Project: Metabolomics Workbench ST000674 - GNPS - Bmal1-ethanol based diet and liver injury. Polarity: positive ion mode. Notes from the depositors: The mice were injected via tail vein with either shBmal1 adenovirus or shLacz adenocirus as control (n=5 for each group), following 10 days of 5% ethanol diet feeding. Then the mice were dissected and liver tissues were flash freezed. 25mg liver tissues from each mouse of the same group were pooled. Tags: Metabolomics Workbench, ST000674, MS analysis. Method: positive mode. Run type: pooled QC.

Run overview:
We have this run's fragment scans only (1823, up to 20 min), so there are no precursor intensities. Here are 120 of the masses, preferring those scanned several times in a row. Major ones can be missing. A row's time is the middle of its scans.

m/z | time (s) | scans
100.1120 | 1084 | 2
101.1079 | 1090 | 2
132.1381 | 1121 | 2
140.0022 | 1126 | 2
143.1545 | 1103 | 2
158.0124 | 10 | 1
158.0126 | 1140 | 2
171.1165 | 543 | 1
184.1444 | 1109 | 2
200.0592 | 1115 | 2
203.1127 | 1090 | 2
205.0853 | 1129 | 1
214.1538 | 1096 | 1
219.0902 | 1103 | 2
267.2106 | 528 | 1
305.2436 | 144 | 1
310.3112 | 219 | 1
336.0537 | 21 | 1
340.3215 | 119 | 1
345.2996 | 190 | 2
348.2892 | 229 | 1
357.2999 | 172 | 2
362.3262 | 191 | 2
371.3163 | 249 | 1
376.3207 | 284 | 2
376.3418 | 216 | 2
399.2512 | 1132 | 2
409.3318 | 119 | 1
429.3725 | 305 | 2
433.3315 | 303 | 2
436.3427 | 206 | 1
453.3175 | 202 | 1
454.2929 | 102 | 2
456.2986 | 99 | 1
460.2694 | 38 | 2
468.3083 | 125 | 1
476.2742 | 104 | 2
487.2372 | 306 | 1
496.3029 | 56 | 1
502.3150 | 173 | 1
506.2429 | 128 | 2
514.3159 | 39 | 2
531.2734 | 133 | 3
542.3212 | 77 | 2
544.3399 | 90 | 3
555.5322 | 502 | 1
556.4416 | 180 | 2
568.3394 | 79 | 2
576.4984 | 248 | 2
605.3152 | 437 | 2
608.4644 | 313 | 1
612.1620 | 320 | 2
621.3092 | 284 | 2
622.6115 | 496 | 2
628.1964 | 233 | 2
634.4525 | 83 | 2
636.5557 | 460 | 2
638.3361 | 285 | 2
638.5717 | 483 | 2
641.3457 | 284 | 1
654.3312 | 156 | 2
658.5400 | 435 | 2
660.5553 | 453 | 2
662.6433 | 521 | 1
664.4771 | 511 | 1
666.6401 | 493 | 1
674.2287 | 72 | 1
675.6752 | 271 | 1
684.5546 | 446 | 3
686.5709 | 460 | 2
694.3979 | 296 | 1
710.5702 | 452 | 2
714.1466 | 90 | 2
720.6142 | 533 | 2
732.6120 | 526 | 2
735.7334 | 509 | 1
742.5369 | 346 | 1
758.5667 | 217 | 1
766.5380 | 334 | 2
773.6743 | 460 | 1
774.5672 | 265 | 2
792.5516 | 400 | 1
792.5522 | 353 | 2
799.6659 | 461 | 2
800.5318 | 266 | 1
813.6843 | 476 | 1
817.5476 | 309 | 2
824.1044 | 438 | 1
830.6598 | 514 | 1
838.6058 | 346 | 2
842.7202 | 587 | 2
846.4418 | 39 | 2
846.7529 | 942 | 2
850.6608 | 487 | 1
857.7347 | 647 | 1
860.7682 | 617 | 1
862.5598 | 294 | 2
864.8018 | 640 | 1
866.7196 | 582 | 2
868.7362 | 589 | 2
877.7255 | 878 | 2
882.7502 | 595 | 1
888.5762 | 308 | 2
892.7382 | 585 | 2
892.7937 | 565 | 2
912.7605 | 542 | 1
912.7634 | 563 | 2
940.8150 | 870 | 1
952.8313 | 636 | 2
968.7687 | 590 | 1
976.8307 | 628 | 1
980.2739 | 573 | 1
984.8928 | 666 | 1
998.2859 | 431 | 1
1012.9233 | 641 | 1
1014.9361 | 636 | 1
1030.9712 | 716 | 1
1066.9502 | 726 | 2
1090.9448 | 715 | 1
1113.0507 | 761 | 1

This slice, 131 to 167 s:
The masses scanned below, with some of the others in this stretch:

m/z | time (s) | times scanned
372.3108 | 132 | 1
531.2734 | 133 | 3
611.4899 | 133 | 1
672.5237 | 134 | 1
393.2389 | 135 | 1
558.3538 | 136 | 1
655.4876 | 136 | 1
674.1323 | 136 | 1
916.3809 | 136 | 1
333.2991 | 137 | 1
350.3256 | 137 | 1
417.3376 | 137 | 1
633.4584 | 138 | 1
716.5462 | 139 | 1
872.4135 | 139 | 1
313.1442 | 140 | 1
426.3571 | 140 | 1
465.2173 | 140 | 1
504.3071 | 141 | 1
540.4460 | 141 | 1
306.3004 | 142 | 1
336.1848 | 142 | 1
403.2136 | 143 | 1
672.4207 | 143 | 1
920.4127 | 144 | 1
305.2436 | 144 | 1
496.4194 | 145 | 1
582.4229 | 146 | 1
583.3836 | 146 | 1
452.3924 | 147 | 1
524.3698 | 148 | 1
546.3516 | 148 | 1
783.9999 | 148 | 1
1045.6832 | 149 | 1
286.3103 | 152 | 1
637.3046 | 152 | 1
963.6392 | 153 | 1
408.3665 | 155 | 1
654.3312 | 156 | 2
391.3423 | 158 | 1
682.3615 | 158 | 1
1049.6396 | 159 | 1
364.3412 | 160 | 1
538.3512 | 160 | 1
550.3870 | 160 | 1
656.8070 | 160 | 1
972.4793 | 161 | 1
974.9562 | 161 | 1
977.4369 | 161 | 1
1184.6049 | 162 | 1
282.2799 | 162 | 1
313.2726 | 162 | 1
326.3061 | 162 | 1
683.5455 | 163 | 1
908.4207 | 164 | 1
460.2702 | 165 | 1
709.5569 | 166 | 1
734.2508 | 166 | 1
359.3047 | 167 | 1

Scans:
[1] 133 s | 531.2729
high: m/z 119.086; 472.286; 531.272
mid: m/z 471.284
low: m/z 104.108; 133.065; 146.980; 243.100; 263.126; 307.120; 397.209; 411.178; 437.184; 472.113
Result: Tentative composition C33H39O6+. Another ion of the same compound would help confirm this.

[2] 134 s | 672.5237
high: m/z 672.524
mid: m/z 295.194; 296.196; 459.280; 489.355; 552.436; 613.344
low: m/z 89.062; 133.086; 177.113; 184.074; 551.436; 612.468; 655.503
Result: Tentative composition C34H74NO11+. Likely class: Organooxygen compounds.
Fragment ions:
- 133.086 C6H13O3+
- 177.113 C8H17O4+
- 295.194 C20H25NO+•
- 459.280 C20H43O11+
- 552.436 C33H60O6+•
- 612.468 C31H66NO10+
- 655.503 C34H71O11+
- 672.524 C34H74NO11+ precursor

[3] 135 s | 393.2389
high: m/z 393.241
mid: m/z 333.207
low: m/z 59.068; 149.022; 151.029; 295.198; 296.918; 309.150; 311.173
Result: Composition C21H38KO4+; not identified further. Another ion of the same compound would help confirm this.

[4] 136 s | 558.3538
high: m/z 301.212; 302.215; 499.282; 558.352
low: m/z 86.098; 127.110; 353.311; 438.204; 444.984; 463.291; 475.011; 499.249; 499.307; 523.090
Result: Tentative composition C27H54NNaO7P+. A better scan would help confirm this.
Fragment ions:
- 499.282 C24H45NaO7P+
- 558.352 C27H54NNaO7P+ precursor

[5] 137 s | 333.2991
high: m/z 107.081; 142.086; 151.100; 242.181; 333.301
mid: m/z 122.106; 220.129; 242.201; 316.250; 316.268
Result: Composition C19H41O4+; not identified further. Another ion of the same compound would help confirm this.

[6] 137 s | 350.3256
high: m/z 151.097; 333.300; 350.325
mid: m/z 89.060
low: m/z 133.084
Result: [M+NH4]+ of C19H40O4; a weak lead is 2-[2-(2-tridecoxyethoxy)ethoxy]ethanol, CCCCCCCCCCCCCOCCOCCOCCO or something close to it.
Fragment ions:
- 151.097 C6H15O4+
- 333.300 C19H41O4+
- 350.325 C19H44NO4+ precursor

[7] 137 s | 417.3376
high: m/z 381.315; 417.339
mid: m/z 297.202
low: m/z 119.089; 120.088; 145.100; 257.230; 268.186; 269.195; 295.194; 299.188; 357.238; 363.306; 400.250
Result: C27H45O3+; most likely C27H44O3 as [M+H]+. No structure assigned.

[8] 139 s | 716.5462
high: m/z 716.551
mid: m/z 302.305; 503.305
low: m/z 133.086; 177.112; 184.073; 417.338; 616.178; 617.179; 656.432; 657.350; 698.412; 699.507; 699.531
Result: Tentative composition C36H78NO12+. The call may need more than this one scan.
Fragment ions:
- 133.086 C6H13O3+
- 177.112 C8H17O4+
- 302.305 C18H40NO2+
- 503.305 C22H47O12+
- 699.531 C36H75O12+
- 716.551 C36H78NO12+ precursor

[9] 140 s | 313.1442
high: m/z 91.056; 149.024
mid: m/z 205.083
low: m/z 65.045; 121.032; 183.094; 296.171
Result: [M+H]+ of C19H20O4; probably Benzyl butyl phthalate, CCCCOC(=O)c1ccccc1C(=O)OCc1ccccc1 or a near isomer. A better scan would help confirm this.
Fragment ions:
- 149.024 C8H5O3+

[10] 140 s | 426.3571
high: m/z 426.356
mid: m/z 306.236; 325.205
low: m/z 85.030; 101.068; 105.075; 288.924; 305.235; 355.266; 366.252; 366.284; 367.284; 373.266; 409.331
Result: Composition C25H48NO4+; not identified further. A better scan would help confirm this.

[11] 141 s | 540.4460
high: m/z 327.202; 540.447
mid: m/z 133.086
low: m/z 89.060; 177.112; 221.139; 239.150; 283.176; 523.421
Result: C28H62NO8+; most likely C28H58O8 as [M+NH4]+. No structure assigned.
Chance of each structure for C28H58O8 [M+NH4]+:
- CCCCCCCCCCCCCCOCCOCCOCCOCCOCCOCCOCCO: 0.26
- CCCCCCCCCCCCC(C)OCCOCCOCCOCCOCCOCCOCCO (in silico): 0.06
- other: 0.68
Fragment ions:
- 239.150 C10H23O6+
- 327.202 C14H31O8+
- 523.421 C28H59O8+
- 540.447 C28H62NO8+ precursor

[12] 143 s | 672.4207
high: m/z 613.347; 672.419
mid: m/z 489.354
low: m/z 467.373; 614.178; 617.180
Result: Tentative composition C33H64NNaO9P+.
Fragment ions:
- 613.347 C30H55NaO9P+
- 672.419 C33H64NNaO9P+ precursor

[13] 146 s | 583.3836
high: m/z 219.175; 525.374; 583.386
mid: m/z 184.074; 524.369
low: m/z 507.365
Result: Tentative composition C33H51N4O5+.
Chance of each structure for C33H47N3O5 [M+NH4]+:
- CC(C)(C)c1cc(Cn2c(=O)[nH]c(=O)n(Cc3cc(C(C)(C)C)c(O)c(C(C)(C)C)c3)c2=O)cc(C(C)(C)C)c1O: 0.46
- other: 0.54
Fragment ions:
- 219.175 C15H23O+
- 524.369 C31H48N4O3+•
- 583.386 C33H51N4O5+ precursor

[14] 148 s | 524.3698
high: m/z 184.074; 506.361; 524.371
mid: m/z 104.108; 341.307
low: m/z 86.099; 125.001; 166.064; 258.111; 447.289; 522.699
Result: Level 3: LPC 18:0 | C26H54NO7P | [M+H]+.
Fragment ions:
- 125.001 C2H6O4P+
- 166.064 C5H13NO3P+
- 184.074 C5H15NO4P+
- 258.111 C8H21NO6P+
- 341.307 C21H41O3+
- 447.289 C23H44O6P+
- 506.361 C26H53NO6P+
- 524.371 C26H55NO7P+ precursor

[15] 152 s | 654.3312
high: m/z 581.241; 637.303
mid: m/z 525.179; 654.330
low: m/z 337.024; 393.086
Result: [M+NH4]+ of C33H50O8P2; a weak lead is CC(C)(C)c1ccc(OP2(=O)OCC3(CO2)COP(=O)(Oc2ccc(C(C)(C)C)cc2C(C)(C)C)OC3)c(C(C)(C)C)c1 or something close to it.
Chance of each structure for C33H50O8P2 [M+NH4]+:
- CC(C)(C)c1ccc(OP2(=O)OCC3(CO2)COP(=O)(Oc2ccc(C(C)(C)C)cc2C(C)(C)C)OC3)c(C(C)(C)C)c1: 0.39
- other: 0.61
Fragment ions:
- 393.086 C15H23O8P2+
- 525.179 C25H35O8P2+
- 581.241 C29H43O8P2+
- 637.303 C33H51O8P2+
- 654.330 C33H54NO8P2+ precursor

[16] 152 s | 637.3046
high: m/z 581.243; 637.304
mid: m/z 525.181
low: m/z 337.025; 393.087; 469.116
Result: Appears at about the same time as scan 15, and the two masses fit one molecule, C33H50O8P2, as [M+NH4]+ there and [M+H]+ here. That would make the ion C33H51O8P2+.
Fragment ions:
- 393.087 C15H23O8P2+
- 469.116 C21H27O8P2+
- 525.181 C25H35O8P2+
- 581.243 C29H43O8P2+
- 637.304 C33H51O8P2+ precursor

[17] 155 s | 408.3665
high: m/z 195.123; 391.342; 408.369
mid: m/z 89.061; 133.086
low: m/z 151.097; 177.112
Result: [M+NH4]+ of C22H46O5; a weak lead is 2-[2-[2-(2-tetradecoxyethoxy)ethoxy]ethoxy]ethanol, CCCCCCCCCCCCCCOCCOCCOCCOCCO or something close to it.
Fragment ions:
- 151.097 C6H15O4+
- 195.123 C8H19O5+
- 391.342 C22H47O5+
- 408.369 C22H50NO5+ precursor

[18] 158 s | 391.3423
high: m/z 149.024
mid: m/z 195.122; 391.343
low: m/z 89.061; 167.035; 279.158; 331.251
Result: Elutes with scan 17, and together they fit one molecule, C22H46O5, as [M+NH4]+ there and [M+H]+ here. From this scan alone: No formula scored well. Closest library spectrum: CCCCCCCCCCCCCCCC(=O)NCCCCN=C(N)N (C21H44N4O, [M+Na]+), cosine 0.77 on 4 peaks; too weak to name it.

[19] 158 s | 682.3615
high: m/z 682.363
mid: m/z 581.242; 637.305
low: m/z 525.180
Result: Neutral losses: C2H7N to 637.305. Candidate ion formulas, none certain: C35H56NO10S+ 0.21. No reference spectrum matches.

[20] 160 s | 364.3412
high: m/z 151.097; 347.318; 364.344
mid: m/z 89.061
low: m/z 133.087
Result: [M+NH4]+ of C20H42O4; probably 2-[2-(2-tetradecoxyethoxy)ethoxy]ethanol, CCCCCCCCCCCCCCOCCOCCOCCO or a near isomer.
Fragment ions:
- 151.097 C6H15O4+
- 347.318 C20H43O4+
- 364.344 C20H46NO4+ precursor

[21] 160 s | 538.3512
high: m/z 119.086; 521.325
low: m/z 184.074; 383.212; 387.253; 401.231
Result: Neutral losses: NH3 to 521.325. Small ions: 119.086 C9H11+. No formula scored well. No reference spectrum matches.

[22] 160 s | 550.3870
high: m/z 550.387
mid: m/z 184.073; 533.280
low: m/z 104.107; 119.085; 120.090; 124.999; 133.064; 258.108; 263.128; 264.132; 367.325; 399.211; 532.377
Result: LPC 20:1, C28H56NO7P, [M+H]+; lysophosphatidylcholine by its class-specific fragments.
Fragment ions:
- 104.107 C5H14NO+
- 119.085 C9H11+
- 124.999 C2H6O4P+
- 184.073 C5H15NO4P+
- 532.377 C28H55NO6P+
- 550.387 C28H57NO7P+ precursor

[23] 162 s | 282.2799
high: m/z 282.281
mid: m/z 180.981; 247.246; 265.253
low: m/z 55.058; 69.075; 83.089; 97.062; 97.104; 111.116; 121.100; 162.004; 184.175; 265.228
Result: C18H36NO+; most likely C18H35NO as [M+H]+. No structure assigned.

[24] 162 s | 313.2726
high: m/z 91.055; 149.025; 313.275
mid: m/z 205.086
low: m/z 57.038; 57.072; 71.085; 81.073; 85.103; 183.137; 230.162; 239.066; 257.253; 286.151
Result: Small ions: 91.055 C7H7+, 71.085 C5H11+. No formula scored well. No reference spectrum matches.

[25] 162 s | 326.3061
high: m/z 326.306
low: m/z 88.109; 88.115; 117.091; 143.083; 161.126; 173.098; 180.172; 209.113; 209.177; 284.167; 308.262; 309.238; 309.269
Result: Tentative composition C20H40NO2+.

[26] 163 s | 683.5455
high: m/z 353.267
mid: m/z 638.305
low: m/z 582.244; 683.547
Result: Tentative composition C38H76NaO8+.

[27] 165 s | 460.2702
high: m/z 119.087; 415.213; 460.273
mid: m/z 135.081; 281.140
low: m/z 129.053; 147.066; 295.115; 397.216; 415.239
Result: Tentative composition C26H38NO6+.
Fragment ions:
- 135.081 C9H11O+
- 281.140 C15H21O5+
- 415.213 C24H31O6+
- 460.273 C26H38NO6+ precursor

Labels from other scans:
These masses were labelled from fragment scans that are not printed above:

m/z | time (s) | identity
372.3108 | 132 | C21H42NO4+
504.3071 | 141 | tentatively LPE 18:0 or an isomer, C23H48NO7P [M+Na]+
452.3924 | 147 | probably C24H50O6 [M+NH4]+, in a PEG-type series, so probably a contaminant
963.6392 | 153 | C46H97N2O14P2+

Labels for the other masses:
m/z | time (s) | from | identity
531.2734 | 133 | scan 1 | tentatively C33H39O6+
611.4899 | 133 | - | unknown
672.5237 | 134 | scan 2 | tentatively C34H74NO11+
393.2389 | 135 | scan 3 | probably C21H38KO4+
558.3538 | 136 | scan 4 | tentatively C27H54NNaO7P+
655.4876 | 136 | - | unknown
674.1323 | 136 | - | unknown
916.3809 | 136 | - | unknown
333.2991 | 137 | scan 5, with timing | probably [M+H]+ of the molecule that gives 350.3256 (tentatively 2-[2-(2-tridecoxyethoxy)ethoxy]ethanol or an isomer), usually a lab contaminant
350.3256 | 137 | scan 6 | tentatively 2-[2-(2-tridecoxyethoxy)ethoxy]ethanol or an isomer, C19H40O4 [M+NH4]+, usually a lab contaminant
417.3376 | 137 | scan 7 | probably C27H44O3 [M+H]+
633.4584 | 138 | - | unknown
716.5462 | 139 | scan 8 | tentatively C36H78NO12+
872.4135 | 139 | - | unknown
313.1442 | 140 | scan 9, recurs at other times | likely Benzyl butyl phthalate or an isomer, C19H20O4 [M+H]+, usually a lab contaminant (perhaps background, or a peak's tail)
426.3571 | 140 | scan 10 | probably C25H48NO4+
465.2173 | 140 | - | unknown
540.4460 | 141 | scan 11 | probably C28H58O8 [M+NH4]+, in a PEG-type series, so probably a contaminant
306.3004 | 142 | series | probably an ethoxylated polymer, one of a series with steps of C2H4O
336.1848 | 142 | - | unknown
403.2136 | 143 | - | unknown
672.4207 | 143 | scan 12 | tentatively C33H64NNaO9P+
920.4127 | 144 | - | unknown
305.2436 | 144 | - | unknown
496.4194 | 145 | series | probably an ethoxylated polymer, one of a series with steps of C2H4O
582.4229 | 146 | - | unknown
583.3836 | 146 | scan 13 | tentatively C33H51N4O5+
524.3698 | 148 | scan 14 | LPC 18:0, C26H54NO7P [M+H]+
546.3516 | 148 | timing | probably [M+Na]+ of the molecule that gives 524.3698 (LPC 18:0)
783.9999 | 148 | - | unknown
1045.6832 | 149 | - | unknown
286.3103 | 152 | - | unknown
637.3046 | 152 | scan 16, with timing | probably [M+H]+ of the molecule that gives 654.3312 (C33H50O8P2), usually a lab contaminant
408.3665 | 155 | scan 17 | tentatively 2-[2-[2-(2-tetradecoxyethoxy)ethoxy]ethoxy]ethanol or an isomer, C22H46O5 [M+NH4]+, usually a lab contaminant
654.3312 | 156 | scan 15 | tentatively CC(C)(C)c1ccc(OP2(=O)OCC3(CO2)COP(=O)(Oc2ccc(C(C)(C)C)cc2C(C)(C)C)OC3)c(C(C)(C)C)c1 or an isomer, C33H50O8P2 [M+NH4]+, usually a lab contaminant
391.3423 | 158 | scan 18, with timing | probably [M+H]+ of the molecule that gives 408.3665 (C22H46O5), usually a lab contaminant
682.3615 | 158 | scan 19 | unknown
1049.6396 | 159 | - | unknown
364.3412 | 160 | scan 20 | likely 2-[2-(2-tetradecoxyethoxy)ethoxy]ethanol or an isomer, C20H42O4 [M+NH4]+, usually a lab contaminant
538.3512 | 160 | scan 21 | unknown
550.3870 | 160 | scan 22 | LPC 20:1, C28H56NO7P [M+H]+
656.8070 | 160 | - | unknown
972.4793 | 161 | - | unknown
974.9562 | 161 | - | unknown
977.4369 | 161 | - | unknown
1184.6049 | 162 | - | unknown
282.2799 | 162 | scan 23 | probably C18H35NO [M+H]+
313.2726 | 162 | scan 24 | unknown
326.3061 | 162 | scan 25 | tentatively C20H40NO2+
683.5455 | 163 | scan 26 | tentatively C38H76NaO8+
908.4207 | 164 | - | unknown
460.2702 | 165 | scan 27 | tentatively C26H38NO6+
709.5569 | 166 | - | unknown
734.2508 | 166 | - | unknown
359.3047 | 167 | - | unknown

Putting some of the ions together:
- At 137 s, 2 masses probably come from one molecule, tentatively 2-[2-(2-tridecoxyethoxy)ethoxy]ethanol or an isomer (C19H40O4), usually a lab contaminant: 350.3256 [M+NH4]+ and 333.2991 [M+H]+.
- At 148 s, 2 masses probably come from one molecule, LPC 18:0 (C26H54NO7P): 524.3698 [M+H]+ and 546.3516 [M+Na]+.
- At 155 s, 2 masses probably come from one molecule, tentatively 2-[2-[2-(2-tetradecoxyethoxy)ethoxy]ethoxy]ethanol or an isomer (C22H46O5), usually a lab contaminant: 408.3665 [M+NH4]+ and 391.3423 [M+H]+.
- At 156 s, 2 masses probably come from one molecule, tentatively CC(C)(C)c1ccc(OP2(=O)OCC3(CO2)COP(=O)(Oc2ccc(C(C)(C)C)cc2C(C)(C)C)OC3)c(C(C)(C)C)c1 or an isomer (C33H50O8P2), usually a lab contaminant: 654.3312 [M+NH4]+ and 637.3046 [M+H]+.